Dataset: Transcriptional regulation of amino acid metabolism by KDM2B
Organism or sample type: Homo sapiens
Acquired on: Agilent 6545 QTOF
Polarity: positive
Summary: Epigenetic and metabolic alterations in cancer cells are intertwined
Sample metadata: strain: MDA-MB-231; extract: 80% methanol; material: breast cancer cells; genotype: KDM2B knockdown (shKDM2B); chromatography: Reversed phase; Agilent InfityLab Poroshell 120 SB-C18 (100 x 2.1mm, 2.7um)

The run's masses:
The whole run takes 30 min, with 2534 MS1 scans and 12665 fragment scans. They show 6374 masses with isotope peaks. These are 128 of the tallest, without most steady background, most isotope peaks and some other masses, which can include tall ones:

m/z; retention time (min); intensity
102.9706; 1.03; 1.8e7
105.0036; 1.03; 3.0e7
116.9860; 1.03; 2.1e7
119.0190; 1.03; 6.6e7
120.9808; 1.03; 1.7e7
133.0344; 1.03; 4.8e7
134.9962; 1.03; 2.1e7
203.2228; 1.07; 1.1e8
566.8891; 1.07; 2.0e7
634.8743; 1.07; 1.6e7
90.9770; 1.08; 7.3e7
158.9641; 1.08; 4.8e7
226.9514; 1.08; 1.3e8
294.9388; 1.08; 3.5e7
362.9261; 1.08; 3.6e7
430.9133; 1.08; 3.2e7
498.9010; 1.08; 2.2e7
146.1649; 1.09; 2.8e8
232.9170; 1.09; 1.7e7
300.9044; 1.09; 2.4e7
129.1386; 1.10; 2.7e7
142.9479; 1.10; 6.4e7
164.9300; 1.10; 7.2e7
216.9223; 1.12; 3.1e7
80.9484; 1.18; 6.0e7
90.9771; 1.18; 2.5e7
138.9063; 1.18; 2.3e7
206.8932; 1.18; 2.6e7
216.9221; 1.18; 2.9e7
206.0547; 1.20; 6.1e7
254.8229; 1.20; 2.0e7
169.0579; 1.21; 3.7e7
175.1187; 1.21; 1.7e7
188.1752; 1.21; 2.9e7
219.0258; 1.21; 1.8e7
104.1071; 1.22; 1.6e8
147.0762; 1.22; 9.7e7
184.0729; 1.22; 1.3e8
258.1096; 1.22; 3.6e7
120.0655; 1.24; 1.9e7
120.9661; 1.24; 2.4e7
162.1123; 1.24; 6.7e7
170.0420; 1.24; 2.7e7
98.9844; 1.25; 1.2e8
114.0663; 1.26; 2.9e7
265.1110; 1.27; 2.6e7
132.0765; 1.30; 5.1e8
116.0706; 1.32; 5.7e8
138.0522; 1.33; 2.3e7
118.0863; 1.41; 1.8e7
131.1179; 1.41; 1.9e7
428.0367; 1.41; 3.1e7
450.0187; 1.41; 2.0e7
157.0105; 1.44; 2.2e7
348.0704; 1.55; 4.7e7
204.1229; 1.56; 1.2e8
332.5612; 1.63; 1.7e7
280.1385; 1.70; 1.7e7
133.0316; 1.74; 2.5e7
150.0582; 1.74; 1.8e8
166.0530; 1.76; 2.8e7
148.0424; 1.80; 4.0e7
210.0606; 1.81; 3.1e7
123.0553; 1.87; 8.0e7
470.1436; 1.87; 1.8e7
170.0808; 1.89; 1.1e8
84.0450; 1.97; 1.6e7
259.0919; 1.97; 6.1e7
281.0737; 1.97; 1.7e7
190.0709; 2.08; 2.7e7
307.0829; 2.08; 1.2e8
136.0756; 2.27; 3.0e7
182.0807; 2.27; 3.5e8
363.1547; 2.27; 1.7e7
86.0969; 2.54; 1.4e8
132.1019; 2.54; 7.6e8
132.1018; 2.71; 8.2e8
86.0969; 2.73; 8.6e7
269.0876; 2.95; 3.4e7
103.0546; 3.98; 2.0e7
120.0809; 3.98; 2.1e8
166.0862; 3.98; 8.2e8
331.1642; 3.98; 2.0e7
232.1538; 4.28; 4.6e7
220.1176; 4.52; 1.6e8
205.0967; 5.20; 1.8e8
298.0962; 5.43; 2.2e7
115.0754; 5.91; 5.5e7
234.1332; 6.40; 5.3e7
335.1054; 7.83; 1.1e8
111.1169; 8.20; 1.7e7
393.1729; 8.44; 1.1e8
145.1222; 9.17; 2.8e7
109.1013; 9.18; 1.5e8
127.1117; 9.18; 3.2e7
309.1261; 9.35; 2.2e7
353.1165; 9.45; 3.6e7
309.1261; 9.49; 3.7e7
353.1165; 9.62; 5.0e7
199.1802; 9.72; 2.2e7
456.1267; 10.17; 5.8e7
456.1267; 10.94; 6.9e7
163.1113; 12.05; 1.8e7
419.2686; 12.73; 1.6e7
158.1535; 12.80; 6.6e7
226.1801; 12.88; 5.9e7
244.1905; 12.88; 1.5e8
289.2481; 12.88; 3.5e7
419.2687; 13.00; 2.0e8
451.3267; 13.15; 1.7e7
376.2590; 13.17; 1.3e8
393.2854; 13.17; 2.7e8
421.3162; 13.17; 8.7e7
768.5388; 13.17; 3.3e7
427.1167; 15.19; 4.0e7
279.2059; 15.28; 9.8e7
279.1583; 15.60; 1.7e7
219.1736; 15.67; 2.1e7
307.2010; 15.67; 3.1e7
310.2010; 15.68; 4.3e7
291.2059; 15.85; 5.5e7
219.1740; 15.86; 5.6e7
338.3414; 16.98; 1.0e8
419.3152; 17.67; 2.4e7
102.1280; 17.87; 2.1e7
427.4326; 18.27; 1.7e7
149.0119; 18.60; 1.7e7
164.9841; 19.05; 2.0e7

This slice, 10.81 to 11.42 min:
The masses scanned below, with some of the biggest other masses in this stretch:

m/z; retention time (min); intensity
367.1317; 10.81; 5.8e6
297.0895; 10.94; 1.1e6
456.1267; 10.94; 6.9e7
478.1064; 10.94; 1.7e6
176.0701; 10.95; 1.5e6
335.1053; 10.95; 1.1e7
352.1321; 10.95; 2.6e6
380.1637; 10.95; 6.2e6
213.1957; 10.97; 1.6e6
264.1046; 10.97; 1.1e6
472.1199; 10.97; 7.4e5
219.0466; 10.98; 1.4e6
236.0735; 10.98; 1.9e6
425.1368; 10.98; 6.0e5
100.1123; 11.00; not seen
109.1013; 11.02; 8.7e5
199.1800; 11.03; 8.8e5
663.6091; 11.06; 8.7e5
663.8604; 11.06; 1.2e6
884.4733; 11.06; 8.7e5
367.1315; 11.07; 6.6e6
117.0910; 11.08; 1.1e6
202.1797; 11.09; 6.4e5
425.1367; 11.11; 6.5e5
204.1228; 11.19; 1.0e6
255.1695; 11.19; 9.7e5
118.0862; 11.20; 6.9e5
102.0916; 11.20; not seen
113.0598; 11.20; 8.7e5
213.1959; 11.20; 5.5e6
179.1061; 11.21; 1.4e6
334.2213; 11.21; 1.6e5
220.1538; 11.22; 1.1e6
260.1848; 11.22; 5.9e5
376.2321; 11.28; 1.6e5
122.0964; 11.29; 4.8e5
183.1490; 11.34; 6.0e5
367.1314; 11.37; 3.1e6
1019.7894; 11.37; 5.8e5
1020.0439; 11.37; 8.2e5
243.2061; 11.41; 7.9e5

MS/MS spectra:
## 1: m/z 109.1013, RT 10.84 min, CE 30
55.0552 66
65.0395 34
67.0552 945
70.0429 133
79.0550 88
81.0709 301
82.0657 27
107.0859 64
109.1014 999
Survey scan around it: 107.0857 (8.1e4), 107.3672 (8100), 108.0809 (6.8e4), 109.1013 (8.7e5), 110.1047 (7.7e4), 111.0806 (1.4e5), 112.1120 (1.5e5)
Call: Ion formula C8H13+; adduct and structure open. Confidence 1.00.
Peak assignments:
  m/z 55.0552 C4H7+ (C4H6 lost)
  m/z 67.0552 C5H7+ (C3H6 lost)
  m/z 79.0550 C6H7+ (C2H6 lost)
  m/z 81.0709 C6H9+ (C2H4 lost)
  m/z 109.1014 C8H13+ (precursor)

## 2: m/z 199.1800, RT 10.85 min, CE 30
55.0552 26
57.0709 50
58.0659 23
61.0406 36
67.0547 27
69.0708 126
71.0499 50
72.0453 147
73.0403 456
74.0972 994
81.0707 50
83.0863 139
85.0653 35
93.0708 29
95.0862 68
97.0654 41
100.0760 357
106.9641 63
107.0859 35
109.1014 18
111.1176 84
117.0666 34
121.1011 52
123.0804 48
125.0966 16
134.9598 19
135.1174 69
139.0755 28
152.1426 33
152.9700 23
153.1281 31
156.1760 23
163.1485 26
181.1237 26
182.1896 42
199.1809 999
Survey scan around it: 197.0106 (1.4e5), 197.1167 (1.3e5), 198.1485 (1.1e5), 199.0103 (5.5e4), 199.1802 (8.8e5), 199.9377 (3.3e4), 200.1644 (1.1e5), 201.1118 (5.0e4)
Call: Ion C11H23N2O+, likely [M+H]+ of C11H22N2O; structure open. Confidence 0.91.
Chance of each structure for C11H22N2O [M+H]+:
  3-cyclohexyl-1,1-diethylurea, CCN(CC)C(=O)NC1CCCCC1, p=0.10
  none of these, p=0.90
Peak assignments:
  m/z 57.0709 C4H9+
  m/z 69.0708 C5H9+
  m/z 71.0499 C4H7O+
  m/z 72.0453 C3H6NO+
  m/z 73.0403 C2H5N2O+
  m/z 74.0972 C4H12N+
  m/z 81.0707 C6H9+
  m/z 83.0863 C6H11+
  m/z 95.0862 C7H11+
  m/z 97.0654 C6H9O+
  m/z 100.0760 C5H10NO+ (C6H13N lost)
  m/z 111.1176 C8H15+ (C3H8N2O lost)
  m/z 121.1011 C9H13+
  m/z 135.1174 C10H15+
  m/z 199.1809 C11H23N2O+ (precursor)

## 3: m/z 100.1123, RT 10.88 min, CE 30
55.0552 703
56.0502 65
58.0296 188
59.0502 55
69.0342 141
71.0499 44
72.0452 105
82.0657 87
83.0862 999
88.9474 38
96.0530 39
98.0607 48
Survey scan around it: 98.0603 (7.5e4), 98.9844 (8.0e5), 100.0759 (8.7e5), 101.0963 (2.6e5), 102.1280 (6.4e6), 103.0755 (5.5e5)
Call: Ion formula C6H14N+; adduct and structure open. Confidence 0.97.
Peak assignments:
  m/z 55.0552 C4H7+ (C2H7N lost)
  m/z 56.0502 C3H6N+ (C3H8 lost)
  m/z 83.0862 C6H11+ (NH3 lost)

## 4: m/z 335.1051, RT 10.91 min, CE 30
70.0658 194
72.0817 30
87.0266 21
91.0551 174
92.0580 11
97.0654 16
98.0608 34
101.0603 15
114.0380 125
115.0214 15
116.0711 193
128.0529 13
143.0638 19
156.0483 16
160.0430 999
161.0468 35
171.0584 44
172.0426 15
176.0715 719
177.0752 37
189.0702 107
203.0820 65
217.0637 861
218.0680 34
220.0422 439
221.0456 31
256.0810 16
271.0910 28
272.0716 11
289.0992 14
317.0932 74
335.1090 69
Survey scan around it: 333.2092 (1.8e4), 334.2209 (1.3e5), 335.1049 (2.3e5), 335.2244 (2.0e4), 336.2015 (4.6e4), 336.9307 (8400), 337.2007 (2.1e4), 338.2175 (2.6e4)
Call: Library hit: Penicillin G; C16H18N2O4S; [M+H]+; CC1(C)SC2C(NC(=O)Cc3ccccc3)C(=O)N2C1C(=O)O. Compound class: Organic acids and derivatives / Carboxylic acids and derivatives.
Peak assignments:
  m/z 70.0658 C4H8N+
  m/z 72.0817 C4H10N+ valine immonium
  m/z 87.0266 C4H7S+
  m/z 91.0551 C7H7+ benzyl/tropylium
  m/z 98.0608 C5H8NO+
  m/z 114.0380 C5H8NS+
  m/z 115.0214 C5H7OS+
  m/z 116.0711 C5H10NO2+
  m/z 128.0529 C6H10NS+
  m/z 143.0638 C6H11N2S+
  m/z 156.0483 C7H10NOS+
  m/z 160.0430 C6H10NO2S+
  m/z 171.0584 C7H11N2OS+
  m/z 172.0426 C7H10NO2S+
  m/z 176.0715 C10H10NO2+
  m/z 203.0820 C11H11N2O2+
  m/z 271.0910 C15H15N2OS+ (CH2O2 + H2O lost)
  m/z 335.1090 C16H19N2O4S+ (precursor)

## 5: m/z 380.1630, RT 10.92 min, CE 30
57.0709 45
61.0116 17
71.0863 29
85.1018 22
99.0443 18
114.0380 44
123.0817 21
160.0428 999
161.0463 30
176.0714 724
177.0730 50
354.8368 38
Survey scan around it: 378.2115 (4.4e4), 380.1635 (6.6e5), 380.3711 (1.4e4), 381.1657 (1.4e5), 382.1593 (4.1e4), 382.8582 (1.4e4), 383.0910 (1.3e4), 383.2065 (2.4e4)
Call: C18H26N3O4S+ fits the precursor's mass; [M+H]+ of C18H25N3O4S. Structure not assigned.
Peak assignments:
  m/z 57.0709 C4H9+
  m/z 114.0380 C5H8NS+
  m/z 160.0428 C6H10NO2S+
  m/z 176.0714 C10H10NO2+

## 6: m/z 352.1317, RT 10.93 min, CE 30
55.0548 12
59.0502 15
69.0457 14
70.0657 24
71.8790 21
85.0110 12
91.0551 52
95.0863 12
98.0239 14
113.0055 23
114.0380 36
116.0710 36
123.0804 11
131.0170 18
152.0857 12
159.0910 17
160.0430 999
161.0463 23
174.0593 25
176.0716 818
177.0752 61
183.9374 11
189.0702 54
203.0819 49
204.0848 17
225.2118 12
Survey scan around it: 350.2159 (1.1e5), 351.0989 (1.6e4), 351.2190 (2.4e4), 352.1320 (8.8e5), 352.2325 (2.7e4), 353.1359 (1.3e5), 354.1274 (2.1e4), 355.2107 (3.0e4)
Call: Elutes with scan 4, and together they fit one molecule, C16H18N2O4S, as [M+H]+ there and [M+NH4]+ here. Level 2: Penicillin G | C16H18N2O4S | [M+NH4]+ | CC1(C)SC2C(NC(=O)Cc3ccccc3)C(=O)N2C1C(=O)O. Belongs to Carboxylic acids and derivatives.
Peak assignments:
  m/z 91.0551 C7H7+ benzyl/tropylium
  m/z 98.0239 C4H4NO2+
  m/z 114.0380 C5H8NS+
  m/z 160.0430 C6H10NO2S+
  m/z 176.0716 C10H10NO2+

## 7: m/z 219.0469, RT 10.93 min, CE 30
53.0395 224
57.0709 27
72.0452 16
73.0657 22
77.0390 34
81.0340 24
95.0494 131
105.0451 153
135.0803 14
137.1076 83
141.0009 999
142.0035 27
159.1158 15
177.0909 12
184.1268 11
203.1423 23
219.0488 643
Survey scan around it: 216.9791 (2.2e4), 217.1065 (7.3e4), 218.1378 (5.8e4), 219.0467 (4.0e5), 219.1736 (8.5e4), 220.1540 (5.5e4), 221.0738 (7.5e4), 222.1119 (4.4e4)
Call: [M+H]+ of C12H10O2S: Diphenylsulfone, O=S(=O)(c1ccccc1)c1ccccc1. Confidence 0.92. Class: Benzene and substituted derivatives.
Chance of each structure for C12H10O2S [M+H]+:
  Diphenylsulfone, O=S(=O)(c1ccccc1)c1ccccc1, p=0.92
  none of these, p=0.08
Peak assignments:
  m/z 53.0395 C4H5+
  m/z 95.0494 C6H7O+
  m/z 141.0009 C6H5O2S+ (piece *S(=O)(=O)c1ccccc1)
  m/z 219.0488 C12H11O2S+ (precursor)

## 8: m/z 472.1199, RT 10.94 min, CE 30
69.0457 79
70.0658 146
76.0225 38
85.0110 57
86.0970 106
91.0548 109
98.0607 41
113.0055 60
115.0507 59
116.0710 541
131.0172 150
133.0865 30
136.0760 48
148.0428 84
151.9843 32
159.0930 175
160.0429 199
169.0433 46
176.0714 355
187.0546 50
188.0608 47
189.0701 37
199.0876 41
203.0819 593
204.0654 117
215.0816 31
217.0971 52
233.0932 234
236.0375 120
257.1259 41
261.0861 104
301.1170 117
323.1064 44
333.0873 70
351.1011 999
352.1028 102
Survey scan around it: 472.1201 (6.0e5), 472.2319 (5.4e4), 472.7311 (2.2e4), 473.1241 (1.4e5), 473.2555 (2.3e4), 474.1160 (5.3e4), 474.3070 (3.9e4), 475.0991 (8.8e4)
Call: Ion C19H26N3O7S2+, likely [M+H]+ of C19H25N3O7S2; structure open. Confidence 0.90.
Chance of each structure for C19H25N3O7S2 [M+H]+:
  CC1(C)C(C(=O)O)NC(C(NC(=O)Cc2ccccc2)C(=O)NC(CS)C(=O)O)S1=O (in silico), p=0.21
  none of these, p=0.79
Peak assignments:
  m/z 69.0457 C3H5N2+
  m/z 70.0658 C4H8N+
  m/z 85.0110 C4H5S+
  m/z 86.0970 C5H12N+
  m/z 91.0548 C7H7+
  m/z 98.0607 C5H8NO+
  m/z 113.0055 C5H5OS+
  m/z 115.0507 C4H7N2O2+
  m/z 116.0710 C5H10NO2+
  m/z 131.0172 C5H7O2S+
  m/z 136.0760 C8H10NO+
  m/z 148.0428 C5H10NO2S+
  m/z 159.0930 C10H11N2+
  m/z 160.0429 C6H10NO2S+
  m/z 169.0433 C7H9N2OS+
  m/z 176.0714 C10H10NO2+
  m/z 199.0876 C12H11N2O+
  m/z 203.0819 C11H11N2O2+
  m/z 204.0654 C11H10NO3+
  m/z 217.0971 C12H13N2O2+
  m/z 233.0932 C12H13N2O3+
  m/z 323.1064 C15H19N2O4S+
  m/z 351.1011 C16H19N2O5S+

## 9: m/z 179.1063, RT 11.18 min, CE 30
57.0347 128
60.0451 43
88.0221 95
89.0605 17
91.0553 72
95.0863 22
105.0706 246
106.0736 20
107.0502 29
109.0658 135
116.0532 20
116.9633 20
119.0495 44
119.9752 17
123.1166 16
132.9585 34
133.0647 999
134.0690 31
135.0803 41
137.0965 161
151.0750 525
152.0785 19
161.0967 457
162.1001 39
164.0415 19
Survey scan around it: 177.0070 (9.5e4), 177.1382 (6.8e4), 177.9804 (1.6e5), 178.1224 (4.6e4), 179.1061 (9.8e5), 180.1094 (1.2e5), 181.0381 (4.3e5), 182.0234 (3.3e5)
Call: Ion C11H15O2+, likely [M+H]+ of C11H14O2; structure open. Confidence 0.96.
Peak assignments:
  m/z 57.0347 C3H5O+
  m/z 91.0553 C7H7+ (C4H8O2 lost)
  m/z 105.0706 C8H9+ (C3H6O2 lost)
  m/z 109.0658 C7H9O+ (C4H6O lost)
  m/z 119.0495 C8H7O+ (C3H8O lost)
  m/z 133.0647 C9H9O+ (C2H6O lost)
  m/z 135.0803 C9H11O+ (C2H4O lost)
  m/z 137.0965 C9H13O+ (C2H2O lost)
  m/z 151.0750 C9H11O2+ (C2H4 lost)
  m/z 161.0967 C11H13O+ (H2O lost)

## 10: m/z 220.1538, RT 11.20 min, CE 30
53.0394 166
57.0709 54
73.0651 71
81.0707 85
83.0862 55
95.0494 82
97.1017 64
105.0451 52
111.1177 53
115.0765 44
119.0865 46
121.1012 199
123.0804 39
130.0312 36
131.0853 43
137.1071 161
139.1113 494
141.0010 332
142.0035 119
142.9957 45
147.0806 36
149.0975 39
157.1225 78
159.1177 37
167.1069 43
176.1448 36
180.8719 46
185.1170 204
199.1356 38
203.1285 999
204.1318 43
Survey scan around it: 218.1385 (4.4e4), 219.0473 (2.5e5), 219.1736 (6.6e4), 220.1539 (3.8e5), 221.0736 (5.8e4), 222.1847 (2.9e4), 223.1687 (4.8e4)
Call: Ion C10H22NO4+, likely [M+NH4]+ of C10H18O4; structure open. Confidence 0.97.
Chance of each structure for C10H18O4 [M+NH4]+:
  Sebacic acid, O=C(O)CCCCCCCCC(=O)O, p=0.06
  none of these, p=0.94
Peak assignments:
  m/z 53.0394 C4H5+
  m/z 57.0709 C4H9+
  m/z 73.0651 C4H9O+
  m/z 81.0707 C6H9+
  m/z 83.0862 C6H11+
  m/z 95.0494 C6H7O+
  m/z 97.1017 C7H13+
  m/z 111.1177 C8H15+
  m/z 115.0765 C6H11O2+
  m/z 119.0865 C9H11+
  m/z 121.1012 C9H13+
  m/z 131.0853 C10H11+
  m/z 139.1113 C9H15O+
  m/z 157.1225 C9H17O2+ (CH5NO2 lost)
  m/z 167.1069 C10H15O2+ (2 H2O + NH3 lost)
  m/z 185.1170 C10H17O3+ (H2O + NH3 lost)
  m/z 203.1285 C10H19O4+ (NH3 lost)

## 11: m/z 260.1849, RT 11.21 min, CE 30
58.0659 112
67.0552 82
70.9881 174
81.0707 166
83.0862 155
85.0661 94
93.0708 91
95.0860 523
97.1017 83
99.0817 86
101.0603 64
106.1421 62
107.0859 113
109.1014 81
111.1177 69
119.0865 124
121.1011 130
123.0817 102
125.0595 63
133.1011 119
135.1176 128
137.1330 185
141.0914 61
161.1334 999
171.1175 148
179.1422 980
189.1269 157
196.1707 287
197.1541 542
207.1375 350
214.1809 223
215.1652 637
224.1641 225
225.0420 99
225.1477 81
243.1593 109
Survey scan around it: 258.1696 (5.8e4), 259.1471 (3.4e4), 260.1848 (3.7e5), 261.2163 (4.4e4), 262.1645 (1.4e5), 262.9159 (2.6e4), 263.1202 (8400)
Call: Ion formula C13H26NO4+; adduct and structure open. Confidence 0.99.
Peak assignments:
  m/z 67.0552 C5H7+
  m/z 81.0707 C6H9+
  m/z 83.0862 C6H11+
  m/z 85.0661 C5H9O+
  m/z 93.0708 C7H9+
  m/z 95.0860 C7H11+
  m/z 97.1017 C7H13+
  m/z 99.0817 C6H11O+
  m/z 101.0603 C5H9O2+
  m/z 107.0859 C8H11+
  m/z 109.1014 C8H13+
  m/z 111.1177 C8H15+
  m/z 119.0865 C9H11+
  m/z 121.1011 C9H13+
  m/z 123.0817 C8H11O+
  m/z 125.0595 C7H9O2+
  m/z 133.1011 C10H13+
  m/z 135.1176 C10H15+
  m/z 137.1330 C10H17+
  m/z 141.0914 C8H13O2+
  m/z 161.1334 C12H17+
  m/z 171.1175 C13H15+
  m/z 196.1707 C12H22NO+ (CH2O2 + H2O lost)
  m/z 197.1541 C12H21O2+ (CH5NO2 lost)
  m/z 214.1809 C12H24NO2+ (CH2O2 lost)
  m/z 215.1652 C12H23O3+ (CH3NO lost)
  m/z 243.1593 C13H23O4+ (NH3 lost)

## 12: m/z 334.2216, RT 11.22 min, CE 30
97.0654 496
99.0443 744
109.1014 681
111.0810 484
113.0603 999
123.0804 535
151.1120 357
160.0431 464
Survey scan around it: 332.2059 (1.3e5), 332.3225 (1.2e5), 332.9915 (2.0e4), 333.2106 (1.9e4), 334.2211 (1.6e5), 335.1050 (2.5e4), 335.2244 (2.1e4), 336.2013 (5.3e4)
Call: Tentative composition C16H32NO6+. Confidence 0.68.
Peak assignments:
  m/z 97.0654 C6H9O+
  m/z 99.0443 C5H7O2+
  m/z 109.1014 C8H13+
  m/z 111.0810 C7H11O+
  m/z 113.0603 C6H9O2+
  m/z 123.0804 C8H11O+
  m/z 151.1120 C10H15O+

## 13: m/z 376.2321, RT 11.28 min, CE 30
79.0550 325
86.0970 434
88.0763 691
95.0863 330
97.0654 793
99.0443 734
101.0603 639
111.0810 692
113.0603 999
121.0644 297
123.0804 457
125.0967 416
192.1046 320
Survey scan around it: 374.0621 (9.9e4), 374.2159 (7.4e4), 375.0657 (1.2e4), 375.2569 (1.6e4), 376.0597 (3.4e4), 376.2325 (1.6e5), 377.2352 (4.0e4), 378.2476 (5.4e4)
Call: Tentative composition C18H34NO7+. Confidence 0.75.
Peak assignments:
  m/z 79.0550 C6H7+
  m/z 86.0970 C5H12N+
  m/z 88.0763 C4H10NO+
  m/z 95.0863 C7H11+
  m/z 97.0654 C6H9O+
  m/z 99.0443 C5H7O2+
  m/z 101.0603 C5H9O2+
  m/z 111.0810 C7H11O+
  m/z 113.0603 C6H9O2+
  m/z 121.0644 C8H9O+
  m/z 123.0804 C8H11O+
  m/z 125.0967 C8H13O+

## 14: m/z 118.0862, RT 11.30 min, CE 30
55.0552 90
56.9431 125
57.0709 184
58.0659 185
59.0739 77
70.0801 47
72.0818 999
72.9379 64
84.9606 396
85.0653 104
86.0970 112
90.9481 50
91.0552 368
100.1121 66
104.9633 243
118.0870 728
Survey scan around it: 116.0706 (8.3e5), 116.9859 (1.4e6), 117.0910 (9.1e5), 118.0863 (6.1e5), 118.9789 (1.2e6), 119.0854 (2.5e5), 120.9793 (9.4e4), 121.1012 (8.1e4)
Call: Ion formula C5H12NO2+; adduct and structure open. Confidence 1.00. Class: Carboxylic acids and derivatives.
Peak assignments:
  m/z 55.0552 C4H7+ (CH5NO2 lost)
  m/z 57.0709 C4H9+ (CH3NO2 lost)
  m/z 58.0659 C3H8N+ (C2H4O2 lost)
  m/z 72.0818 C4H10N+ (CH2O2 lost)
  m/z 118.0870 C5H12NO2+ (precursor)

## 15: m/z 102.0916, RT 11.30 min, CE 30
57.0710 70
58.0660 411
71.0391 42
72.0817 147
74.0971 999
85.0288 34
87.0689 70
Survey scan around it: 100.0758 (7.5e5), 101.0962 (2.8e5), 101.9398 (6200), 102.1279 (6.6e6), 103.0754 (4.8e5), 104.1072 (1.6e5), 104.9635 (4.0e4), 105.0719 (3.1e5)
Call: Ion formula C5H12NO+; adduct and structure open. Confidence 0.94.
Peak assignments:
  m/z 57.0710 C4H9+ (CH3NO lost)
  m/z 58.0660 C3H8N+ (C2H4O lost)
  m/z 72.0817 C4H10N+ (CH2O lost)
  m/z 74.0971 C4H12N+ (CO lost)

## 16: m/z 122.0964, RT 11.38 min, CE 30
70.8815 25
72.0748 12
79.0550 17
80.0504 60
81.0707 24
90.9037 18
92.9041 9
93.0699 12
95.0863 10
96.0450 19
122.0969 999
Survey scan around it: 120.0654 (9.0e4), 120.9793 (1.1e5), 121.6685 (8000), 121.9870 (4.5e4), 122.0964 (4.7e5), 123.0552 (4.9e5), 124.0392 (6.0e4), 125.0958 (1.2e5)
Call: Tentative composition C8H12N+. Confidence 0.84.
Peak assignments:
  m/z 79.0550 C6H7+ (C2H5N lost)
  m/z 80.0504 C5H6N+ (C3H6 lost)
  m/z 81.0707 C6H9+ (C2H3N lost)
  m/z 93.0699 C7H9+ (CH3N lost)
  m/z 95.0863 C7H11+ (HCN lost)
  m/z 122.0969 C8H12N+ (precursor)

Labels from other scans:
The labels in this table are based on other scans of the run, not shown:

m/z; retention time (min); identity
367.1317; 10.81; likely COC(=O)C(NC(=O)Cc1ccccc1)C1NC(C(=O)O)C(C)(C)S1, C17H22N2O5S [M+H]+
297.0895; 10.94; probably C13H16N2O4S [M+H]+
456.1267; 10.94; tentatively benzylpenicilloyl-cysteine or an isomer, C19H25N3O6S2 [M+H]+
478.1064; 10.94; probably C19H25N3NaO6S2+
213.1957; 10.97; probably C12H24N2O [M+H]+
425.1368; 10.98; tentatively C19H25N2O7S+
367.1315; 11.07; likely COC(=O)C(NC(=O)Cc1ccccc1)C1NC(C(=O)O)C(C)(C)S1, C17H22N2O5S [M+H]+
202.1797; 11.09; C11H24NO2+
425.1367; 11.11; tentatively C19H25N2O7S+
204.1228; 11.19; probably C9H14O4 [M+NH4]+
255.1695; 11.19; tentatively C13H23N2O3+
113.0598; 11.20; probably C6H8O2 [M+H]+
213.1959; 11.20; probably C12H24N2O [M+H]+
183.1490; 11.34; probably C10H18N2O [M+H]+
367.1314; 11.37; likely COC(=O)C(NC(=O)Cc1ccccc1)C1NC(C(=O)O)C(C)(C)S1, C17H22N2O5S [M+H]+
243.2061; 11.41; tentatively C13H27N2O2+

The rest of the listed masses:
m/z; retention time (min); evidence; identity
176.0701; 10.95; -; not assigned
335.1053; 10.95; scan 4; putatively Penicillin G, C16H18N2O4S [M+H]+
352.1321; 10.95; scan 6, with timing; probably [M+NH4]+ of the molecule that gives 335.1053 (putatively Penicillin G)
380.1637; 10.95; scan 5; probably C18H25N3O4S [M+H]+
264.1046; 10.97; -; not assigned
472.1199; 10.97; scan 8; probably C19H25N3O7S2 [M+H]+
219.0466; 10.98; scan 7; Diphenylsulfone, C12H10O2S [M+H]+, usually a lab contaminant
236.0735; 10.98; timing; probably [M+NH4]+ of the molecule that gives 219.0466 (Diphenylsulfone), usually a lab contaminant
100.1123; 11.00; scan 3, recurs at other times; C6H14N+ (not in the survey scan, so doubtful) (perhaps background, or a peak's tail)
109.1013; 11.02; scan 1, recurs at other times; C8H13+ (perhaps background, or a peak's tail)
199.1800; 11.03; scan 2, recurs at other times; probably C11H22N2O [M+H]+ (perhaps background, or a peak's tail)
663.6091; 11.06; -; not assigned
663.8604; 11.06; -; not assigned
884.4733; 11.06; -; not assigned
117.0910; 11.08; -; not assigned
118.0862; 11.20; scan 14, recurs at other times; C5H12NO2+ (perhaps background, or a peak's tail)
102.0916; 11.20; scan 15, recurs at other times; C5H12NO+ (not in the survey scan, so doubtful) (perhaps background, or a peak's tail)
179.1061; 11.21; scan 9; probably C11H14O2 [M+H]+
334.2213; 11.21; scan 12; tentatively C16H32NO6+
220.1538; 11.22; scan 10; probably C10H18O4 [M+NH4]+
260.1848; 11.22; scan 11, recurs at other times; C13H26NO4+ (perhaps background, or a peak's tail)
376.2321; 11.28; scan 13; tentatively C18H34NO7+
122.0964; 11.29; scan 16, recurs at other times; tentatively C8H12N+ (perhaps background, or a peak's tail)
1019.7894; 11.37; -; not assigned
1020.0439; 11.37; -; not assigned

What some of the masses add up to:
- At 10.95 min, 2 masses probably come from one molecule, putatively Penicillin G (C16H18N2O4S): 335.1053 [M+H]+ and 352.1321 [M+NH4]+.
- At 10.98 min, 2 masses probably come from one molecule, Diphenylsulfone (C12H10O2S), usually a lab contaminant: 219.0466 [M+H]+ and 236.0735 [M+NH4]+.